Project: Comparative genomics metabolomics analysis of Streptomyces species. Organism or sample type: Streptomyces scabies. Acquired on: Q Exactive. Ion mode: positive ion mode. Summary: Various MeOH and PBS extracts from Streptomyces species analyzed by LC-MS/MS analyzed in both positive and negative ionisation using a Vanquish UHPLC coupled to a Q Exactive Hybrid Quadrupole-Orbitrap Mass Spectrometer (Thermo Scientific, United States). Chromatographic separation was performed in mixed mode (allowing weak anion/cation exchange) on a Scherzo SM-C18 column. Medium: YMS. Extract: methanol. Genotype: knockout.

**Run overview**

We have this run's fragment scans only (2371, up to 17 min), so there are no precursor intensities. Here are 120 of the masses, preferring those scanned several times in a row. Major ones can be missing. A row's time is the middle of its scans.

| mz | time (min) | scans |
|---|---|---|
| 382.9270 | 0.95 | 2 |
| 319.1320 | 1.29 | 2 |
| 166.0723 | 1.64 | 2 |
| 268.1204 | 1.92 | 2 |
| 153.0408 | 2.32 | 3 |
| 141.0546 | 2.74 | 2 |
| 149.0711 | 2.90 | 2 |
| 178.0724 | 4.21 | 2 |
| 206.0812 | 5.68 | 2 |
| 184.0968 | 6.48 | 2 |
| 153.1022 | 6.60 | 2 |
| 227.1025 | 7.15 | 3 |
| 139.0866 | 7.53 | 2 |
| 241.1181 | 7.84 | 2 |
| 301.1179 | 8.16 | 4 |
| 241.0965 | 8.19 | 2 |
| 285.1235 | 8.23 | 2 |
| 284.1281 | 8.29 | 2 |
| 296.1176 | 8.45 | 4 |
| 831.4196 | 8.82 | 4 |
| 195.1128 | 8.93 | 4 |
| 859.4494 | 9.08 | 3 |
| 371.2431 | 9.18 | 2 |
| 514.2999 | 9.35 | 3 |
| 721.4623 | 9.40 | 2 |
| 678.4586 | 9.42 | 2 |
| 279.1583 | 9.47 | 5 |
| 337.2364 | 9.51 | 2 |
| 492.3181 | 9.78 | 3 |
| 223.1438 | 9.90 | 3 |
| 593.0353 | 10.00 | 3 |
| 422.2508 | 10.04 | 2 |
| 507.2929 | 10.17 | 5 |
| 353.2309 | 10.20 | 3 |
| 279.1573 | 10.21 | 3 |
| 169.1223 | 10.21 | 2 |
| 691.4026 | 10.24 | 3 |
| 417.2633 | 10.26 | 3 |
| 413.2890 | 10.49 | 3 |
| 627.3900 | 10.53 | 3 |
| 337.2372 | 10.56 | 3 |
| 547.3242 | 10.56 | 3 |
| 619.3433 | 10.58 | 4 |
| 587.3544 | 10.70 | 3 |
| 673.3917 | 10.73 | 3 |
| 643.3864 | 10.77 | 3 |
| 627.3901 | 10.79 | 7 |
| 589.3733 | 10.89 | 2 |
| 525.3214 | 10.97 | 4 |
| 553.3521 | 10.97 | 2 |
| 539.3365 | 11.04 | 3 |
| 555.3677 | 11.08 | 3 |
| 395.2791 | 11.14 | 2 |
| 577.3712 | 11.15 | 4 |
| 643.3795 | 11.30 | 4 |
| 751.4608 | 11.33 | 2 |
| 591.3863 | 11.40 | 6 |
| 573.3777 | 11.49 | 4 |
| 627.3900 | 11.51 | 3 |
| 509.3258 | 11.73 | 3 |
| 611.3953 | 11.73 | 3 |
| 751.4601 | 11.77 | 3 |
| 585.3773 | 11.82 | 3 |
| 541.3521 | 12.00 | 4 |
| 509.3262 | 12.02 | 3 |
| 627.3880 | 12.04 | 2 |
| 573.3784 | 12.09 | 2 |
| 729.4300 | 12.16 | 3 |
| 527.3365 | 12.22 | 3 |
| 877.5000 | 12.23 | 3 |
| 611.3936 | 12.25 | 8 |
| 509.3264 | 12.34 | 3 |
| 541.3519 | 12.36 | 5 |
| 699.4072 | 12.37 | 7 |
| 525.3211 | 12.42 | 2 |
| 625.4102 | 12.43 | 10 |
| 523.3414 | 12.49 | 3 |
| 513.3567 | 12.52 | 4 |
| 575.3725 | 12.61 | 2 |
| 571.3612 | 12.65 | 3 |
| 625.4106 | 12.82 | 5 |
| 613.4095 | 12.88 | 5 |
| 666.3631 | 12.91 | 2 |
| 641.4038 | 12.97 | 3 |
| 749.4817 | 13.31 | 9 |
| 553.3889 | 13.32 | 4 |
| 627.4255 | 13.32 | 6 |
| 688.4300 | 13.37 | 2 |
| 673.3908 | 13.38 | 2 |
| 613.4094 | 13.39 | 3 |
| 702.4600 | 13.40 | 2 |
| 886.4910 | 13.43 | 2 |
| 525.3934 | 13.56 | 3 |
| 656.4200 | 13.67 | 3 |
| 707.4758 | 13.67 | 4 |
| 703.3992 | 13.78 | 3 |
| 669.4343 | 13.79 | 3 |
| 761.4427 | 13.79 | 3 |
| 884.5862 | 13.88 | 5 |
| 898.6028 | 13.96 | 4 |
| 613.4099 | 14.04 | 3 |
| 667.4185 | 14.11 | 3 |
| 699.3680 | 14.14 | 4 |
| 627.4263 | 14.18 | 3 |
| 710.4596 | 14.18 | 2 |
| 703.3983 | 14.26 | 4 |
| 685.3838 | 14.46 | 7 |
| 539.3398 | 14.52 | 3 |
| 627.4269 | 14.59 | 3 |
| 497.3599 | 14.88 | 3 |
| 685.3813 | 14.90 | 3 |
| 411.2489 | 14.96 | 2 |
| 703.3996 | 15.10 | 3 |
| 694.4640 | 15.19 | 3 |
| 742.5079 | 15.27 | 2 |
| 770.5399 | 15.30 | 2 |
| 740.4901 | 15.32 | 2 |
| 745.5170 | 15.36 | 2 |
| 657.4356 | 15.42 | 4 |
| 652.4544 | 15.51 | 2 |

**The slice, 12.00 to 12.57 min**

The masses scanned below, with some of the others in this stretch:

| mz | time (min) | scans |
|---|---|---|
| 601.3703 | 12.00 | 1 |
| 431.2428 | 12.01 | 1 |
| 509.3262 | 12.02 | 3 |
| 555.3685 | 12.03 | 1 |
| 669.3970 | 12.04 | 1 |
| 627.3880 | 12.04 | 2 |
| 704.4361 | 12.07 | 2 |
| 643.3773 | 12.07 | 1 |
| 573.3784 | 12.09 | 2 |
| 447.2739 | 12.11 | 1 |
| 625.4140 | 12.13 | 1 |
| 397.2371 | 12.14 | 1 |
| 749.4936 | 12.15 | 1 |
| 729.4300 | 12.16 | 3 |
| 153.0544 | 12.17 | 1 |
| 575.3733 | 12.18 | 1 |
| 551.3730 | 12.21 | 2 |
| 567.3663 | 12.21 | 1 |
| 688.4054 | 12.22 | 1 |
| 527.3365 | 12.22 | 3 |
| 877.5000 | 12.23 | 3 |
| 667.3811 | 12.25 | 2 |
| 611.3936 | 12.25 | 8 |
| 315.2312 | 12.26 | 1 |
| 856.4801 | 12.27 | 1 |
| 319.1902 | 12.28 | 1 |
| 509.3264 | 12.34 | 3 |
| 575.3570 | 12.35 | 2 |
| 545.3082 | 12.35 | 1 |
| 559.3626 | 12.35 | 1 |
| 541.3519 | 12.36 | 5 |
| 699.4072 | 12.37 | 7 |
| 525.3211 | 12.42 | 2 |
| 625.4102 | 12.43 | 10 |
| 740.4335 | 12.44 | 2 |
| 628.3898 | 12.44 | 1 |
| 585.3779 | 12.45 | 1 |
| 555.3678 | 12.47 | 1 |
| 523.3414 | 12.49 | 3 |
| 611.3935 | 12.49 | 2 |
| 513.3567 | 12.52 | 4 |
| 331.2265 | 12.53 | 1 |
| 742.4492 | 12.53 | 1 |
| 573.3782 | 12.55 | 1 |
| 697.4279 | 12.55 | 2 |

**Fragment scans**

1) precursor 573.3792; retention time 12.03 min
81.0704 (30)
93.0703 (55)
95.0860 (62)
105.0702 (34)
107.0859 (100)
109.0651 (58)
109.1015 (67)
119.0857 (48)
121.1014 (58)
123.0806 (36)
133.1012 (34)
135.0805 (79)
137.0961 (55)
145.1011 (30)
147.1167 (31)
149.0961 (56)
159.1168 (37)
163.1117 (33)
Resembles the [M+H-H2O]+ spectrum of alisol A 24-acetate (CC(=O)OC(C(O)CC(C)C1=C2CC(O)C3C4(C)CCC(=O)C(C)(C)C4CCC3(C)C2(C)CC1)C(C)(C)O, m/z 515.3731); the precursor differs by +C2H2O2. (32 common, 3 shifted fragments) That gives C34H53O7+. The link is tentative.
Peak assignments:
- m/z 81.0704 C6H9+
- m/z 93.0703 C7H9+
- m/z 95.0860 C7H11+
- m/z 105.0702 C8H9+
- m/z 107.0859 C8H11+
- m/z 109.0651 C7H9O+
- m/z 109.1015 C8H13+
- m/z 119.0857 C9H11+
- m/z 121.1014 C9H13+
- m/z 123.0806 C8H11O+
- m/z 133.1012 C10H13+
- m/z 135.0805 C9H11O+
- m/z 137.0961 C9H13O+
- m/z 145.1011 C11H13+
- m/z 147.1167 C11H15+
- m/z 149.0961 C10H13O+
- m/z 159.1168 C12H15+
- m/z 163.1117 C11H15O+

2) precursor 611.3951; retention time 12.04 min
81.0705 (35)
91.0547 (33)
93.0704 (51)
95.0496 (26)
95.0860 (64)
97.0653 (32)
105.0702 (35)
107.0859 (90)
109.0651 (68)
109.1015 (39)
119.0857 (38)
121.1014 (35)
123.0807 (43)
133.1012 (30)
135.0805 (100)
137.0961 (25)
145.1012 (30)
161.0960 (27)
Small ions: 161.0960 C11H13O+, 145.1012 C11H13+, 137.0961 C9H13O+, 135.0805 C9H11O+, 133.1012 C10H13+, 123.0807 C8H11O+, 121.1014 C9H13+, 119.0857 C9H11+, 109.1015 C8H13+, 109.0651 C7H9O+, 107.0859 C8H11+, 105.0702 C8H9+, 97.0653 C6H9O+, 95.0860 C7H11+, 95.0496 C6H7O+, 93.0704 C7H9+, 91.0547 C7H7+, 81.0705 C6H9+. Ranked ion formulas (unconfirmed): C37H55O7+, score 0.42. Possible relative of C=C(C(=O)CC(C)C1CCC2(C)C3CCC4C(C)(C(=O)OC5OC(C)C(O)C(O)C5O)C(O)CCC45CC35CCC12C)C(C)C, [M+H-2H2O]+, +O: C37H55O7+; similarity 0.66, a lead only.

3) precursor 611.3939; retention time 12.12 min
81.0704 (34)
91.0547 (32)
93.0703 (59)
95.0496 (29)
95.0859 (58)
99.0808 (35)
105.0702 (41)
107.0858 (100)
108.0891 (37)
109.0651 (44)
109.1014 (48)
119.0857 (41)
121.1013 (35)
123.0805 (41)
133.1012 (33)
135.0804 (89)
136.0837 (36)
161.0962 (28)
Ranked ion formulas (unconfirmed): C37H55O7+, score 0.73. Top candidate: [M+H]+ of C37H54O7. Under C37H55O7+: assigned ions: 161.0962 C11H13O+, 135.0804 C9H11O+, 133.1012 C10H13+, 123.0805 C8H11O+, 121.1013 C9H13+, 119.0857 C9H11+, 109.1014 C8H13+, 109.0651 C7H9O+, 107.0858 C8H11+, 105.0702 C8H9+, 99.0808 C6H11O+, 95.0859 C7H11+, 95.0496 C6H7O+, 93.0703 C7H9+, 91.0547 C7H7+, 81.0704 C6H9+. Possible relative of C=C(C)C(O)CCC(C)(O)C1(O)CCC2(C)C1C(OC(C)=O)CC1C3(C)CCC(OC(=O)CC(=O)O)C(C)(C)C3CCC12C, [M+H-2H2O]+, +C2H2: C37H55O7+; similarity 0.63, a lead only.

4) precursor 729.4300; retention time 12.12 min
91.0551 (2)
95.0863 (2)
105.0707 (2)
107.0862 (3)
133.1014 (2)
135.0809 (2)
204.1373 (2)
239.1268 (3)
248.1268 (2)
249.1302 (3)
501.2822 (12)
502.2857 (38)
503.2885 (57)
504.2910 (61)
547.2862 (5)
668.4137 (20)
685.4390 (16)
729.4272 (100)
Ion formula probably C38H62N2NaO10+. Estimated probability 0.51.
Peak assignments:
- m/z 107.0862 C8H11+
- m/z 239.1268 C11H20NaO4+
- m/z 248.1268 C12H19NNaO3+
- m/z 503.2885 C28H41NO7+•
- m/z 668.4137 C37H59NNaO8+ (loss of CH3NO2)
- m/z 685.4390 C37H62N2NaO8+ (loss of CO2)
- m/z 729.4272 precursor

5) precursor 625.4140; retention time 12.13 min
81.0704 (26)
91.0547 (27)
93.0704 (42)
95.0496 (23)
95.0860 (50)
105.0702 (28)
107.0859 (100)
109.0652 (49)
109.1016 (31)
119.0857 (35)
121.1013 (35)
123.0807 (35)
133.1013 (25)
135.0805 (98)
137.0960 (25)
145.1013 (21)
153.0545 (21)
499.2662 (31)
Small ions: 153.0545 C8H9O3+, 145.1013 C11H13+, 137.0960 C9H13O+, 135.0805 C9H11O+, 133.1013 C10H13+, 123.0807 C8H11O+, 121.1013 C9H13+, 119.0857 C9H11+, 109.1016 C8H13+, 109.0652 C7H9O+, 107.0859 C8H11+, 105.0702 C8H9+, 95.0860 C7H11+, 95.0496 C6H7O+, 93.0704 C7H9+, 91.0547 C7H7+, 81.0704 C6H9+.

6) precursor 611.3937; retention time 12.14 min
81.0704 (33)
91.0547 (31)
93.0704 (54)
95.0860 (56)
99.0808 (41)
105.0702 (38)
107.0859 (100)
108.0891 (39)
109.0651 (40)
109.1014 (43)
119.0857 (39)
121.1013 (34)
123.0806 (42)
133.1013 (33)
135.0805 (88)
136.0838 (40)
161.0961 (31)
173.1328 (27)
Ranked ion formulas (unconfirmed): C37H55O7+, score 0.69. Top candidate: [M+H]+ of C37H54O7. Under C37H55O7+: fragments: 173.1328 C13H17+, 161.0961 C11H13O+, 135.0805 C9H11O+, 133.1013 C10H13+, 123.0806 C8H11O+, 121.1013 C9H13+, 119.0857 C9H11+, 109.1014 C8H13+, 109.0651 C7H9O+, 107.0859 C8H11+, 105.0702 C8H9+, 99.0808 C6H11O+, 95.0860 C7H11+, 93.0704 C7H9+, 91.0547 C7H7+, 81.0704 C6H9+. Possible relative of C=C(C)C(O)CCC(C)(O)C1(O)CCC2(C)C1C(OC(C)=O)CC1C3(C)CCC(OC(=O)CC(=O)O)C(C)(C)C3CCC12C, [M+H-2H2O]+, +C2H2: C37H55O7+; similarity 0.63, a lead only.

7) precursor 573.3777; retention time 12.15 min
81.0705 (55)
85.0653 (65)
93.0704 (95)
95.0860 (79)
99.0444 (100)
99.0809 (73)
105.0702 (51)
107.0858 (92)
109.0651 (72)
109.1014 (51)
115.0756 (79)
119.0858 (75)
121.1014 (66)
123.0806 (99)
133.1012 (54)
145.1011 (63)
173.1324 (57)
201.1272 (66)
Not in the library, but it fragments like Alisol C monoacetate (CC(=O)OC(CC(C)C1=C2CC(O)C3C4(C)CCC(=O)C(C)(C)C4CCC3(C)C2(C)CC1=O)C1OC1(C)C) offset by +44.0262 = +C2H4O. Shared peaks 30, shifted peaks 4. That gives C34H52O7 ([M+H]+). The link is tentative.
Peak assignments:
- m/z 81.0705 C6H9+
- m/z 93.0704 C7H9+
- m/z 95.0860 C7H11+
- m/z 99.0444 C5H7O2+
- m/z 99.0809 C6H11O+
- m/z 105.0702 C8H9+
- m/z 107.0858 C8H11+
- m/z 109.0651 C7H9O+
- m/z 109.1014 C8H13+
- m/z 115.0756 C6H11O2+
- m/z 119.0858 C9H11+
- m/z 121.1014 C9H13+
- m/z 123.0806 C8H11O+
- m/z 133.1012 C10H13+
- m/z 145.1011 C11H13+
- m/z 173.1324 C13H17+
- m/z 201.1272 C14H17O+

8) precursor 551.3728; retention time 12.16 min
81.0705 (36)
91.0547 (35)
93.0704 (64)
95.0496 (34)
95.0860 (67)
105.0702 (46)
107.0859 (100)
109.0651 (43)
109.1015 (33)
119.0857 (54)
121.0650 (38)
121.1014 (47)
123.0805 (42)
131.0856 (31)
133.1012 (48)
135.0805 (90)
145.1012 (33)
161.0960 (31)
Ion formula C35H51O5+; adduct and structure open. Estimated probability 0.99.
Peak assignments:
- m/z 81.0705 C6H9+
- m/z 91.0547 C7H7+
- m/z 93.0704 C7H9+
- m/z 95.0496 C6H7O+
- m/z 95.0860 C7H11+
- m/z 105.0702 C8H9+
- m/z 107.0859 C8H11+
- m/z 109.0651 C7H9O+
- m/z 109.1015 C8H13+
- m/z 119.0857 C9H11+
- m/z 121.0650 C8H9O+
- m/z 121.1014 C9H13+
- m/z 123.0805 C8H11O+
- m/z 131.0856 C10H11+
- m/z 133.1012 C10H13+
- m/z 135.0805 C9H11O+
- m/z 145.1012 C11H13+
- m/z 161.0960 C11H13O+

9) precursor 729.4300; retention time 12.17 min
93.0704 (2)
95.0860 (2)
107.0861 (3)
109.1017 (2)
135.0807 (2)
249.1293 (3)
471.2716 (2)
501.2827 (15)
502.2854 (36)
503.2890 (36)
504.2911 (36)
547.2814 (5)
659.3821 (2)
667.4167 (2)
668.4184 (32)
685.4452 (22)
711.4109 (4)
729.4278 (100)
Ion formula probably C38H62N2NaO10+.

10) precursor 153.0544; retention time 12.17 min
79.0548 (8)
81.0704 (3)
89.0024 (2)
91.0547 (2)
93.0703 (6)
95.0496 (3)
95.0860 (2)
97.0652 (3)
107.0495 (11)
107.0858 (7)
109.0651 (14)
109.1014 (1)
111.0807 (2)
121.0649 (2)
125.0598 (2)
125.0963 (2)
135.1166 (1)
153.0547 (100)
Ion formula C8H9O3+; adduct and structure open. Estimated probability 1.00.
Peak assignments:
- m/z 79.0548 C6H7+ (loss of C2H2O3)
- m/z 81.0704 C6H9+ (loss of C2O3)
- m/z 91.0547 C7H7+ (loss of CH2O3)
- m/z 95.0496 C6H7O+ (loss of C2H2O2)
- m/z 97.0652 C6H9O+ (loss of C2O2)
- m/z 107.0495 C7H7O+ (loss of CH2O2)
- m/z 109.0651 C7H9O+ (loss of CO2)
- m/z 125.0598 C7H9O2+ (loss of CO)
- m/z 153.0547 precursor

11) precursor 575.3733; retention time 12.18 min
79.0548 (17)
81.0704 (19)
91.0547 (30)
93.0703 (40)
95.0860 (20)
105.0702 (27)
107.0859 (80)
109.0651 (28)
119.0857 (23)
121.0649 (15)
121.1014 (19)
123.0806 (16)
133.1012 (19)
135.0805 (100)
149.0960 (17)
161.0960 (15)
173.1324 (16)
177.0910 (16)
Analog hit: Enoxolone | CC1(C(=O)O)CCC2(C)CCC3(C)C(=C2C1)CC(=O)C1C2(C)CCC(O)C(C)(C)C2CCC13C | [M+H]+ | delta +104.0262 | +C7H4O. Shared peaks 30, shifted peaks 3. That gives C37H50O5 ([M+H]+). The scaffold is a hypothesis.
Peak assignments:
- m/z 79.0548 C6H7+
- m/z 81.0704 C6H9+
- m/z 91.0547 C7H7+
- m/z 93.0703 C7H9+
- m/z 95.0860 C7H11+
- m/z 105.0702 C8H9+
- m/z 107.0859 C8H11+
- m/z 109.0651 C7H9O+
- m/z 119.0857 C9H11+
- m/z 121.0649 C8H9O+
- m/z 121.1014 C9H13+
- m/z 123.0806 C8H11O+
- m/z 133.1012 C10H13+
- m/z 135.0805 C9H11O+
- m/z 149.0960 C10H13O+
- m/z 161.0960 C11H13O+
- m/z 173.1324 C13H17+

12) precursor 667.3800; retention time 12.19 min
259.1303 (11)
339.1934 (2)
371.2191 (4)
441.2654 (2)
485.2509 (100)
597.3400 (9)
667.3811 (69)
C37H56NaO9+; most likely C37H56O9 as [M+Na]+. No structure assigned. Estimated probability 0.98.
Peak assignments:
- m/z 259.1303 C14H20NaO3+
- m/z 371.2191 C21H32NaO4+
- m/z 485.2509 C26H38NaO7+ (loss of C11H18O2)
- m/z 597.3400 C33H50NaO8+ (loss of C4H6O)
- m/z 667.3811 precursor

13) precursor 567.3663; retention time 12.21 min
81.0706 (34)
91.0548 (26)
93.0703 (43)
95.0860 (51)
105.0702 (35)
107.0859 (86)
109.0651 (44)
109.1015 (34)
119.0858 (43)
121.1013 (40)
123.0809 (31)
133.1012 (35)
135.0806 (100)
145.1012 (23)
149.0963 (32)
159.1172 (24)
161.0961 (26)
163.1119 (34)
Formula only (level 4): C35H50O6, [M+H]+.
Peak assignments:
- m/z 81.0706 C6H9+
- m/z 91.0548 C7H7+
- m/z 93.0703 C7H9+
- m/z 95.0860 C7H11+
- m/z 105.0702 C8H9+
- m/z 107.0859 C8H11+
- m/z 109.0651 C7H9O+
- m/z 109.1015 C8H13+
- m/z 119.0858 C9H11+
- m/z 121.1013 C9H13+
- m/z 123.0809 C8H11O+
- m/z 133.1012 C10H13+
- m/z 135.0806 C9H11O+
- m/z 145.1012 C11H13+
- m/z 149.0963 C10H13O+
- m/z 159.1172 C12H15+
- m/z 161.0961 C11H13O+
- m/z 163.1119 C11H15O+

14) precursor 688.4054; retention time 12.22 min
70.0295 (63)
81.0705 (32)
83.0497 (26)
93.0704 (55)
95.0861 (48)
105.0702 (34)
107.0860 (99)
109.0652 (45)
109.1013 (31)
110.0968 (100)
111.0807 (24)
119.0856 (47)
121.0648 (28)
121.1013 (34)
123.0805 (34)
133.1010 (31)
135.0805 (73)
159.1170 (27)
Ion formula probably C38H58NO10+. Estimated probability 0.58.
Peak assignments:
- m/z 70.0295 C3H4NO+
- m/z 81.0705 C6H9+
- m/z 83.0497 C5H7O+
- m/z 93.0704 C7H9+
- m/z 95.0861 C7H11+
- m/z 105.0702 C8H9+
- m/z 107.0860 C8H11+
- m/z 109.0652 C7H9O+
- m/z 109.1013 C8H13+
- m/z 110.0968 C7H12N+
- m/z 111.0807 C7H11O+
- m/z 119.0856 C9H11+
- m/z 121.0648 C8H9O+
- m/z 121.1013 C9H13+
- m/z 123.0805 C8H11O+
- m/z 133.1010 C10H13+
- m/z 135.0805 C9H11O+
- m/z 159.1170 C12H15+

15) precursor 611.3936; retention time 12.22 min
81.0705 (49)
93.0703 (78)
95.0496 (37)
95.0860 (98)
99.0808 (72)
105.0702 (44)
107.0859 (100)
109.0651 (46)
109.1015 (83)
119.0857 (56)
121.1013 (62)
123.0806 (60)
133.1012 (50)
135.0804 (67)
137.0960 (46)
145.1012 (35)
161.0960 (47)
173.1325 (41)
Ranked ion formulas (unconfirmed): C37H55O7+, score 0.69. Top candidate: [M+H]+ of C37H54O7. Under C37H55O7+: assigned product ions: 173.1325 C13H17+, 161.0960 C11H13O+, 145.1012 C11H13+, 137.0960 C9H13O+, 135.0804 C9H11O+, 133.1012 C10H13+, 123.0806 C8H11O+, 121.1013 C9H13+, 119.0857 C9H11+, 109.1015 C8H13+, 109.0651 C7H9O+, 107.0859 C8H11+, 105.0702 C8H9+, 99.0808 C6H11O+, 95.0860 C7H11+, 95.0496 C6H7O+, 93.0703 C7H9+, 81.0705 C6H9+.

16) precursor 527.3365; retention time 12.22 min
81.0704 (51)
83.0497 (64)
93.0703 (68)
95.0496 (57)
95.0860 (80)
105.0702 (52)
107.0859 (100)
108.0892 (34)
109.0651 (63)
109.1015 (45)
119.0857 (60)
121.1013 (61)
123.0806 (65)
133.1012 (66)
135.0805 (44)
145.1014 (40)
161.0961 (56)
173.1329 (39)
Ion formula probably C32H47O6+. Estimated probability 0.82.
Peak assignments:
- m/z 81.0704 C6H9+
- m/z 83.0497 C5H7O+
- m/z 93.0703 C7H9+
- m/z 95.0496 C6H7O+
- m/z 95.0860 C7H11+
- m/z 105.0702 C8H9+
- m/z 107.0859 C8H11+
- m/z 109.0651 C7H9O+
- m/z 109.1015 C8H13+
- m/z 119.0857 C9H11+
- m/z 121.1013 C9H13+
- m/z 123.0806 C8H11O+
- m/z 133.1012 C10H13+
- m/z 135.0805 C9H11O+
- m/z 145.1014 C11H13+
- m/z 161.0961 C11H13O+
- m/z 173.1329 C13H17+

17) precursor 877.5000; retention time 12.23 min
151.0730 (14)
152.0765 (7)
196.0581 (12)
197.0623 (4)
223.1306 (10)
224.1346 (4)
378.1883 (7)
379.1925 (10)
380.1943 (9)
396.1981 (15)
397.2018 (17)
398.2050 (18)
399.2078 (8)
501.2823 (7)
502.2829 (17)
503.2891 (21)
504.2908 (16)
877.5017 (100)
No annotation.

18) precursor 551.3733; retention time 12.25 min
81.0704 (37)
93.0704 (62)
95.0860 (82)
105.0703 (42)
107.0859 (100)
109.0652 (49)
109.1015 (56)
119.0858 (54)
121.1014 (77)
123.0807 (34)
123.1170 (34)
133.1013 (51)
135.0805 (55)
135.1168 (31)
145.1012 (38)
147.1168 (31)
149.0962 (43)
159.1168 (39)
Ion formula C35H51O5+; adduct and structure open. Estimated probability 0.99.
Peak assignments:
- m/z 81.0704 C6H9+
- m/z 93.0704 C7H9+
- m/z 95.0860 C7H11+
- m/z 105.0703 C8H9+
- m/z 107.0859 C8H11+
- m/z 109.0652 C7H9O+
- m/z 109.1015 C8H13+
- m/z 119.0858 C9H11+
- m/z 121.1014 C9H13+
- m/z 123.0807 C8H11O+
- m/z 123.1170 C9H15+
- m/z 133.1013 C10H13+
- m/z 135.0805 C9H11O+
- m/z 135.1168 C10H15+
- m/z 145.1012 C11H13+
- m/z 147.1168 C11H15+
- m/z 149.0962 C10H13O+
- m/z 159.1168 C12H15+

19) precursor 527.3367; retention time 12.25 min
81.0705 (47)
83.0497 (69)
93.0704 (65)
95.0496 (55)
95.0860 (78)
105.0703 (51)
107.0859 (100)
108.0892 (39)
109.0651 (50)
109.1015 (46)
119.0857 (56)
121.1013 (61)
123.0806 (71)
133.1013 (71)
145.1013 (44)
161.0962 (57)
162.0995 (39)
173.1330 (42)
Ion formula probably C32H47O6+. Estimated probability 0.82.
Peak assignments:
- m/z 81.0705 C6H9+
- m/z 83.0497 C5H7O+
- m/z 93.0704 C7H9+
- m/z 95.0496 C6H7O+
- m/z 95.0860 C7H11+
- m/z 105.0703 C8H9+
- m/z 107.0859 C8H11+
- m/z 109.0651 C7H9O+
- m/z 109.1015 C8H13+
- m/z 119.0857 C9H11+
- m/z 121.1013 C9H13+
- m/z 123.0806 C8H11O+
- m/z 133.1013 C10H13+
- m/z 145.1013 C11H13+
- m/z 161.0962 C11H13O+
- m/z 173.1330 C13H17+

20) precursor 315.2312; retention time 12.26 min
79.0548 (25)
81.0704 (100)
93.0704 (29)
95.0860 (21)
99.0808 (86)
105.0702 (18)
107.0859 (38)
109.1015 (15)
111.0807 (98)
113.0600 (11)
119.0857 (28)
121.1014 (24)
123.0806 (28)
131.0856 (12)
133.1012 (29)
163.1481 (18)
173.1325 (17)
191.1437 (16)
Ion formula probably C21H31O2+. Estimated probability 0.65.
Peak assignments:
- m/z 79.0548 C6H7+
- m/z 81.0704 C6H9+
- m/z 93.0704 C7H9+
- m/z 95.0860 C7H11+
- m/z 99.0808 C6H11O+
- m/z 105.0702 C8H9+
- m/z 107.0859 C8H11+
- m/z 109.1015 C8H13+
- m/z 111.0807 C7H11O+
- m/z 113.0600 C6H9O2+
- m/z 119.0857 C9H11+ (loss of C12H20O2)
- m/z 121.1014 C9H13+ (loss of C12H18O2)
- m/z 123.0806 C8H11O+ (loss of C13H20O)
- m/z 131.0856 C10H11+ (loss of C11H20O2)
- m/z 133.1012 C10H13+ (loss of C11H18O2)
- m/z 163.1481 C12H19+ (loss of C9H12O2)
- m/z 173.1325 C13H17+ (loss of C8H14O2)
- m/z 191.1437 C13H19O+ (loss of C8H12O)

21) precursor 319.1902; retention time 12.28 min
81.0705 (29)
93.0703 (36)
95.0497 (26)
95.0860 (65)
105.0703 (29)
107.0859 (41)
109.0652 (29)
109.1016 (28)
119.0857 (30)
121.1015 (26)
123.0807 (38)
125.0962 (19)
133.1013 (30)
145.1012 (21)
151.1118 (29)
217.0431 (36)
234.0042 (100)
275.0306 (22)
C19H27O4+; most likely C19H26O4 as [M+H]+. No structure assigned. Estimated probability 0.79.
Peak assignments:
- m/z 81.0705 C6H9+
- m/z 93.0703 C7H9+
- m/z 95.0497 C6H7O+
- m/z 95.0860 C7H11+
- m/z 105.0703 C8H9+
- m/z 107.0859 C8H11+
- m/z 109.0652 C7H9O+
- m/z 109.1016 C8H13+
- m/z 119.0857 C9H11+
- m/z 121.1015 C9H13+ (loss of C10H14O4)
- m/z 123.0807 C8H11O+ (loss of C11H16O3)
- m/z 125.0962 C8H13O+ (loss of C11H14O3)
- m/z 133.1013 C10H13+ (loss of C9H14O4)
- m/z 145.1012 C11H13+ (loss of C8H14O4)
- m/z 151.1118 C10H15O+ (loss of C9H12O3)

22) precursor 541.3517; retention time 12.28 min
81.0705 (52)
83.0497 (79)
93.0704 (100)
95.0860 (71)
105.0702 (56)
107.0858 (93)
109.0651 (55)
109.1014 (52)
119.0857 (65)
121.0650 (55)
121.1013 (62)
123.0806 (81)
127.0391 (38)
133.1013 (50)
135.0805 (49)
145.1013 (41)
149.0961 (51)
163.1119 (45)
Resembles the [M+H-2H2O]+ spectrum of Cucurbitacin IIb (CC(C)(O)CCC(=O)C(C)(O)C1C(O)CC2(C)C3CC=C4C(CC(O)C(O)C4(C)C)C3(C)C(=O)CC12C, m/z 485.3262); the precursor differs by +C3H4O. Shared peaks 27, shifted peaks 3. That gives C33H49O6+. The scaffold is a hypothesis.
Peak assignments:
- m/z 81.0705 C6H9+
- m/z 83.0497 C5H7O+
- m/z 93.0704 C7H9+
- m/z 95.0860 C7H11+
- m/z 105.0702 C8H9+
- m/z 107.0858 C8H11+
- m/z 109.0651 C7H9O+
- m/z 109.1014 C8H13+
- m/z 119.0857 C9H11+
- m/z 121.0650 C8H9O+
- m/z 121.1013 C9H13+
- m/z 123.0806 C8H11O+
- m/z 133.1013 C10H13+
- m/z 135.0805 C9H11O+
- m/z 145.1013 C11H13+
- m/z 149.0961 C10H13O+
- m/z 163.1119 C11H15O+

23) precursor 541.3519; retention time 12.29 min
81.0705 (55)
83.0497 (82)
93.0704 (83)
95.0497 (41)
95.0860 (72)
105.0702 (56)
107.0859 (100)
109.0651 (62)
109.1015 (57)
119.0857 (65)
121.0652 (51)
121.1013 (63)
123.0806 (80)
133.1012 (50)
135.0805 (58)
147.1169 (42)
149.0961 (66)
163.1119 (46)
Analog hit: Cucurbitacin IIb | CC(C)(O)CCC(=O)C(C)(O)C1C(O)CC2(C)C3CC=C4C(CC(O)C(O)C4(C)C)C3(C)C(=O)CC12C | [M+H-2H2O]+ | delta +56.0262 | +C3H4O. 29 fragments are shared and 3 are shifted. Ion formula C33H49O6+. The link is tentative.
Peak assignments:
- m/z 81.0705 C6H9+
- m/z 83.0497 C5H7O+
- m/z 93.0704 C7H9+
- m/z 95.0497 C6H7O+
- m/z 95.0860 C7H11+
- m/z 105.0702 C8H9+
- m/z 107.0859 C8H11+
- m/z 109.0651 C7H9O+
- m/z 109.1015 C8H13+
- m/z 119.0857 C9H11+
- m/z 121.0652 C8H9O+
- m/z 121.1013 C9H13+
- m/z 123.0806 C8H11O+
- m/z 133.1012 C10H13+
- m/z 135.0805 C9H11O+
- m/z 147.1169 C11H15+
- m/z 149.0961 C10H13O+
- m/z 163.1119 C11H15O+

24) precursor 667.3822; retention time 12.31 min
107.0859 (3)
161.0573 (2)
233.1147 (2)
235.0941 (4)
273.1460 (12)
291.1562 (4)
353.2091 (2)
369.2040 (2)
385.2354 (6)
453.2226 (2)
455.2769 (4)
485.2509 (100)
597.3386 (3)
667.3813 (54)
C37H56NaO9+; most likely C37H56O9 as [M+Na]+. No structure assigned. Estimated probability 0.93.
Peak assignments:
- m/z 273.1460 C15H22NaO3+
- m/z 385.2354 C22H34NaO4+
- m/z 455.2769 C26H40NaO5+
- m/z 485.2509 C26H38NaO7+ (loss of C11H18O2)
- m/z 667.3813 precursor

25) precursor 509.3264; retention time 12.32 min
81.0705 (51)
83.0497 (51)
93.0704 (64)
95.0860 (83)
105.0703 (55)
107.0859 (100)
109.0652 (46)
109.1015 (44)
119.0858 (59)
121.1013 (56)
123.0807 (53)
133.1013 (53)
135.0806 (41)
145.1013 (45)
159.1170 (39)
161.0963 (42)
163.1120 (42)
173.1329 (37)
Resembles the [M+H]+ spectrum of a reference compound (C#CCOC(=O)C1(C)CCC2(C)CCC3(C)C(=C2C1)CC(=O)C1C2(C)CCC(OC(C)=O)C(C)(C)C2CCC13C, m/z 551.3731); the precursor differs by -C3H6. 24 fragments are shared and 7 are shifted. Ion C32H45O5+, neutral C32H44O5. The formula is firmer than the structure.
Peak assignments:
- m/z 81.0705 C6H9+
- m/z 83.0497 C5H7O+
- m/z 93.0704 C7H9+
- m/z 95.0860 C7H11+
- m/z 105.0703 C8H9+
- m/z 107.0859 C8H11+
- m/z 109.0652 C7H9O+
- m/z 109.1015 C8H13+
- m/z 119.0858 C9H11+
- m/z 121.1013 C9H13+
- m/z 123.0807 C8H11O+
- m/z 133.1013 C10H13+
- m/z 135.0806 C9H11O+
- m/z 145.1013 C11H13+
- m/z 159.1170 C12H15+
- m/z 161.0963 C11H13O+
- m/z 173.1329 C13H17+

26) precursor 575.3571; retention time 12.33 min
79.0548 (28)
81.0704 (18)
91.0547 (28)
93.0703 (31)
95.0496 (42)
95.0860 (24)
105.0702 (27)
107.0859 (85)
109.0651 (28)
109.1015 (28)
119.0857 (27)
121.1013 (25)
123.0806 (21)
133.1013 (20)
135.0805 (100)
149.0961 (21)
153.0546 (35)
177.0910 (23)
Ion formula probably C33H51O8+. Estimated probability 0.51.
Peak assignments:
- m/z 79.0548 C6H7+
- m/z 81.0704 C6H9+
- m/z 91.0547 C7H7+
- m/z 93.0703 C7H9+
- m/z 95.0496 C6H7O+
- m/z 95.0860 C7H11+
- m/z 105.0702 C8H9+
- m/z 107.0859 C8H11+
- m/z 109.0651 C7H9O+
- m/z 109.1015 C8H13+
- m/z 119.0857 C9H11+
- m/z 121.1013 C9H13+
- m/z 123.0806 C8H11O+
- m/z 133.1013 C10H13+
- m/z 135.0805 C9H11O+
- m/z 149.0961 C10H13O+
- m/z 153.0546 C8H9O3+
- m/z 177.0910 C11H13O2+

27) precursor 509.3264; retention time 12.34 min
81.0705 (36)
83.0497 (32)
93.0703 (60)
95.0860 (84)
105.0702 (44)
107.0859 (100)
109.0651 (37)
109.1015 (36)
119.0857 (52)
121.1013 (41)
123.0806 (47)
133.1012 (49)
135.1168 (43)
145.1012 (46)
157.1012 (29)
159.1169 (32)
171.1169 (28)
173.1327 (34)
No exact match. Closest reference: Alisol F 24-acetate, CC(=O)OC(C1CC(C)C2=C3CC(O)C4C5(C)CCC(=O)C(C)(C)C5CCC4(C)C3(C)CC2O1)C(C)(C)O ([M+H-H2O]+ 513.3575), shifted by -4.0313 (-H4). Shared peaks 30, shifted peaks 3. That gives C32H45O5+. The formula is firmer than the structure.
Peak assignments:
- m/z 81.0705 C6H9+
- m/z 83.0497 C5H7O+
- m/z 93.0703 C7H9+
- m/z 95.0860 C7H11+
- m/z 105.0702 C8H9+
- m/z 107.0859 C8H11+
- m/z 109.1015 C8H13+
- m/z 119.0857 C9H11+
- m/z 121.1013 C9H13+
- m/z 123.0806 C8H11O+
- m/z 133.1012 C10H13+
- m/z 135.1168 C10H15+
- m/z 145.1012 C11H13+
- m/z 157.1012 C12H13+
- m/z 159.1169 C12H15+
- m/z 171.1169 C13H15+
- m/z 173.1327 C13H17+

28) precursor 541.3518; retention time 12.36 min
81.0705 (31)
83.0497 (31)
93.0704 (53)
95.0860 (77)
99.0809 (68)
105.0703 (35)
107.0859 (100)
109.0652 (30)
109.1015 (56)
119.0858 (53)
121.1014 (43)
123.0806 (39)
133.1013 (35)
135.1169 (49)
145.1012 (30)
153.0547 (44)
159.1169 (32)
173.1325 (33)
Ion formula C33H49O6+; adduct and structure open. Estimated probability 0.98.
Peak assignments:
- m/z 81.0705 C6H9+
- m/z 83.0497 C5H7O+
- m/z 93.0704 C7H9+
- m/z 95.0860 C7H11+
- m/z 99.0809 C6H11O+
- m/z 105.0703 C8H9+
- m/z 107.0859 C8H11+
- m/z 109.0652 C7H9O+
- m/z 109.1015 C8H13+
- m/z 119.0858 C9H11+
- m/z 121.1014 C9H13+
- m/z 123.0806 C8H11O+
- m/z 133.1013 C10H13+
- m/z 135.1169 C10H15+
- m/z 145.1012 C11H13+
- m/z 153.0547 C8H9O3+
- m/z 159.1169 C12H15+
- m/z 173.1325 C13H17+

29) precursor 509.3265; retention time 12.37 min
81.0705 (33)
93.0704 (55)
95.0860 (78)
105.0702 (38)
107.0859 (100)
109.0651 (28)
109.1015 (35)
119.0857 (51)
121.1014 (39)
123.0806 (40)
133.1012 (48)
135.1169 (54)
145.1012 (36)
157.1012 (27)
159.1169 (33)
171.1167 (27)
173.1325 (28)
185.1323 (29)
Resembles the [M+H-H2O]+ spectrum of Alisol F 24-acetate (CC(=O)OC(C1CC(C)C2=C3CC(O)C4C5(C)CCC(=O)C(C)(C)C5CCC4(C)C3(C)CC2O1)C(C)(C)O, m/z 513.3575); the precursor differs by -H4. 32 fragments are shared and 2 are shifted. That gives C32H45O5+. Treat the relationship as a lead only.
Peak assignments:
- m/z 81.0705 C6H9+
- m/z 93.0704 C7H9+
- m/z 95.0860 C7H11+
- m/z 105.0702 C8H9+
- m/z 107.0859 C8H11+
- m/z 109.1015 C8H13+
- m/z 119.0857 C9H11+
- m/z 121.1014 C9H13+
- m/z 123.0806 C8H11O+
- m/z 133.1012 C10H13+
- m/z 135.1169 C10H15+
- m/z 145.1012 C11H13+
- m/z 157.1012 C12H13+
- m/z 159.1169 C12H15+
- m/z 171.1167 C13H15+
- m/z 173.1325 C13H17+
- m/z 185.1323 C14H17+

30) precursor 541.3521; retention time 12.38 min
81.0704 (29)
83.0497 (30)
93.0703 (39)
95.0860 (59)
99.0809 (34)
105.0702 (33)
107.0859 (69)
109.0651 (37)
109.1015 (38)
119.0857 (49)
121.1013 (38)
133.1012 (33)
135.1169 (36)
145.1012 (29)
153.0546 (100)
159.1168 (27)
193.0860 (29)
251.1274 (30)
Ion formula C33H49O6+; adduct and structure open. Estimated probability 0.98.
Peak assignments:
- m/z 81.0704 C6H9+
- m/z 83.0497 C5H7O+
- m/z 93.0703 C7H9+
- m/z 95.0860 C7H11+
- m/z 99.0809 C6H11O+
- m/z 105.0702 C8H9+
- m/z 107.0859 C8H11+
- m/z 109.0651 C7H9O+
- m/z 109.1015 C8H13+
- m/z 119.0857 C9H11+
- m/z 121.1013 C9H13+
- m/z 133.1012 C10H13+
- m/z 135.1169 C10H15+
- m/z 145.1012 C11H13+
- m/z 153.0546 C8H9O3+
- m/z 159.1168 C12H15+
- m/z 193.0860 C11H13O3+
- m/z 251.1274 C14H19O4+

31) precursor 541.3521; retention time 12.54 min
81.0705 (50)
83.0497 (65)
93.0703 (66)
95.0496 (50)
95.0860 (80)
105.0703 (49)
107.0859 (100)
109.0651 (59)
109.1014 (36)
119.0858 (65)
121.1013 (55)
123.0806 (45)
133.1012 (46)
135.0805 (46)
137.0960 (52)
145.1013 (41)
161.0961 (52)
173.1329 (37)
Ion formula C33H49O6+; adduct and structure open. Estimated probability 0.98.
Peak assignments:
- m/z 81.0705 C6H9+
- m/z 83.0497 C5H7O+
- m/z 93.0703 C7H9+
- m/z 95.0496 C6H7O+
- m/z 95.0860 C7H11+
- m/z 105.0703 C8H9+
- m/z 107.0859 C8H11+
- m/z 109.0651 C7H9O+
- m/z 109.1014 C8H13+
- m/z 119.0858 C9H11+
- m/z 121.1013 C9H13+
- m/z 123.0806 C8H11O+
- m/z 133.1012 C10H13+
- m/z 135.0805 C9H11O+
- m/z 137.0960 C9H13O+
- m/z 145.1013 C11H13+
- m/z 161.0961 C11H13O+
- m/z 173.1329 C13H17+

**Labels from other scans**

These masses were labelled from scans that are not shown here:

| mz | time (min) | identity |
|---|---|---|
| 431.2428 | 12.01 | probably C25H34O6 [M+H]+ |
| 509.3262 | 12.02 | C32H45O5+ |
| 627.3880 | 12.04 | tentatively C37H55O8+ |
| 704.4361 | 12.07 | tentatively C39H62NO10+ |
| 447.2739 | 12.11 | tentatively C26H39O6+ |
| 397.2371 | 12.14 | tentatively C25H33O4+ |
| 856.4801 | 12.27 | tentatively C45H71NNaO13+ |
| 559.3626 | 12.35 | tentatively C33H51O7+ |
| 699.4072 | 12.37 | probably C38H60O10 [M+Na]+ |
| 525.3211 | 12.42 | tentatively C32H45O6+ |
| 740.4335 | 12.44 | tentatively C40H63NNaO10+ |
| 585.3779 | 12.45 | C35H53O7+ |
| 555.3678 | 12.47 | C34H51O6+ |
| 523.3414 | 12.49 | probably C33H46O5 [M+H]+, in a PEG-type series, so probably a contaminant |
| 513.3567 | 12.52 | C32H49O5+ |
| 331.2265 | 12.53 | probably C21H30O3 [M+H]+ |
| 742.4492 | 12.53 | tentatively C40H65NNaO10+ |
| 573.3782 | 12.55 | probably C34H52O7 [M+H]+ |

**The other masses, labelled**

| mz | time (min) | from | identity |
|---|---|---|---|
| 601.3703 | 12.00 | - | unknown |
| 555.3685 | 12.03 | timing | probably [M+H-H2O]+ of the molecule that gives 573.3784 (C34H52O7) |
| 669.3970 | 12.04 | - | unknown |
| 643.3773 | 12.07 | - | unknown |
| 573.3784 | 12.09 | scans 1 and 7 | probably C34H52O7 [M+H]+ |
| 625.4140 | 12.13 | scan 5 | unknown |
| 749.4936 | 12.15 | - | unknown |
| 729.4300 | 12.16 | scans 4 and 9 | tentatively C38H62N2NaO10+ |
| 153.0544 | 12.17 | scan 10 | C8H9O3+ |
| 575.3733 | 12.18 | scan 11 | probably C37H50O5 [M+H]+ |
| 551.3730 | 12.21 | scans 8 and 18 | C35H51O5+ |
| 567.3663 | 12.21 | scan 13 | probably C35H50O6 [M+H]+, in a PEG-type series, so probably a contaminant |
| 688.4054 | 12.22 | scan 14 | tentatively C38H58NO10+ |
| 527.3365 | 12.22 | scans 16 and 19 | tentatively C32H47O6+ |
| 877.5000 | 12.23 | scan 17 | unknown |
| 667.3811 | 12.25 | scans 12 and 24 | probably C37H56O9 [M+Na]+ |
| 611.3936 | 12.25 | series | likely an ethoxylated polymer, in a series 44.026 Da apart in neutral mass |
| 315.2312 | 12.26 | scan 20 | tentatively C21H31O2+ |
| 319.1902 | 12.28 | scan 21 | probably C19H26O4 [M+H]+ |
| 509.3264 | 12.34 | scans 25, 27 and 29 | probably C32H44O5 [M+H]+ |
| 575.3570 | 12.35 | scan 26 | tentatively C33H51O8+ |
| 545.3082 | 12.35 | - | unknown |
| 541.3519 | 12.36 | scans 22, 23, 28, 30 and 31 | C33H49O6+ |
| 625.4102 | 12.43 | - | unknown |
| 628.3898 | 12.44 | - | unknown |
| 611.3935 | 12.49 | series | likely an ethoxylated polymer, in a series 44.026 Da apart in neutral mass |
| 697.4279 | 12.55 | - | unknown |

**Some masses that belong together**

- At 12.09 min, 2 masses probably come from one molecule, C34H52O7: 573.3784 [M+H]+ and 555.3685 [M+H-H2O]+.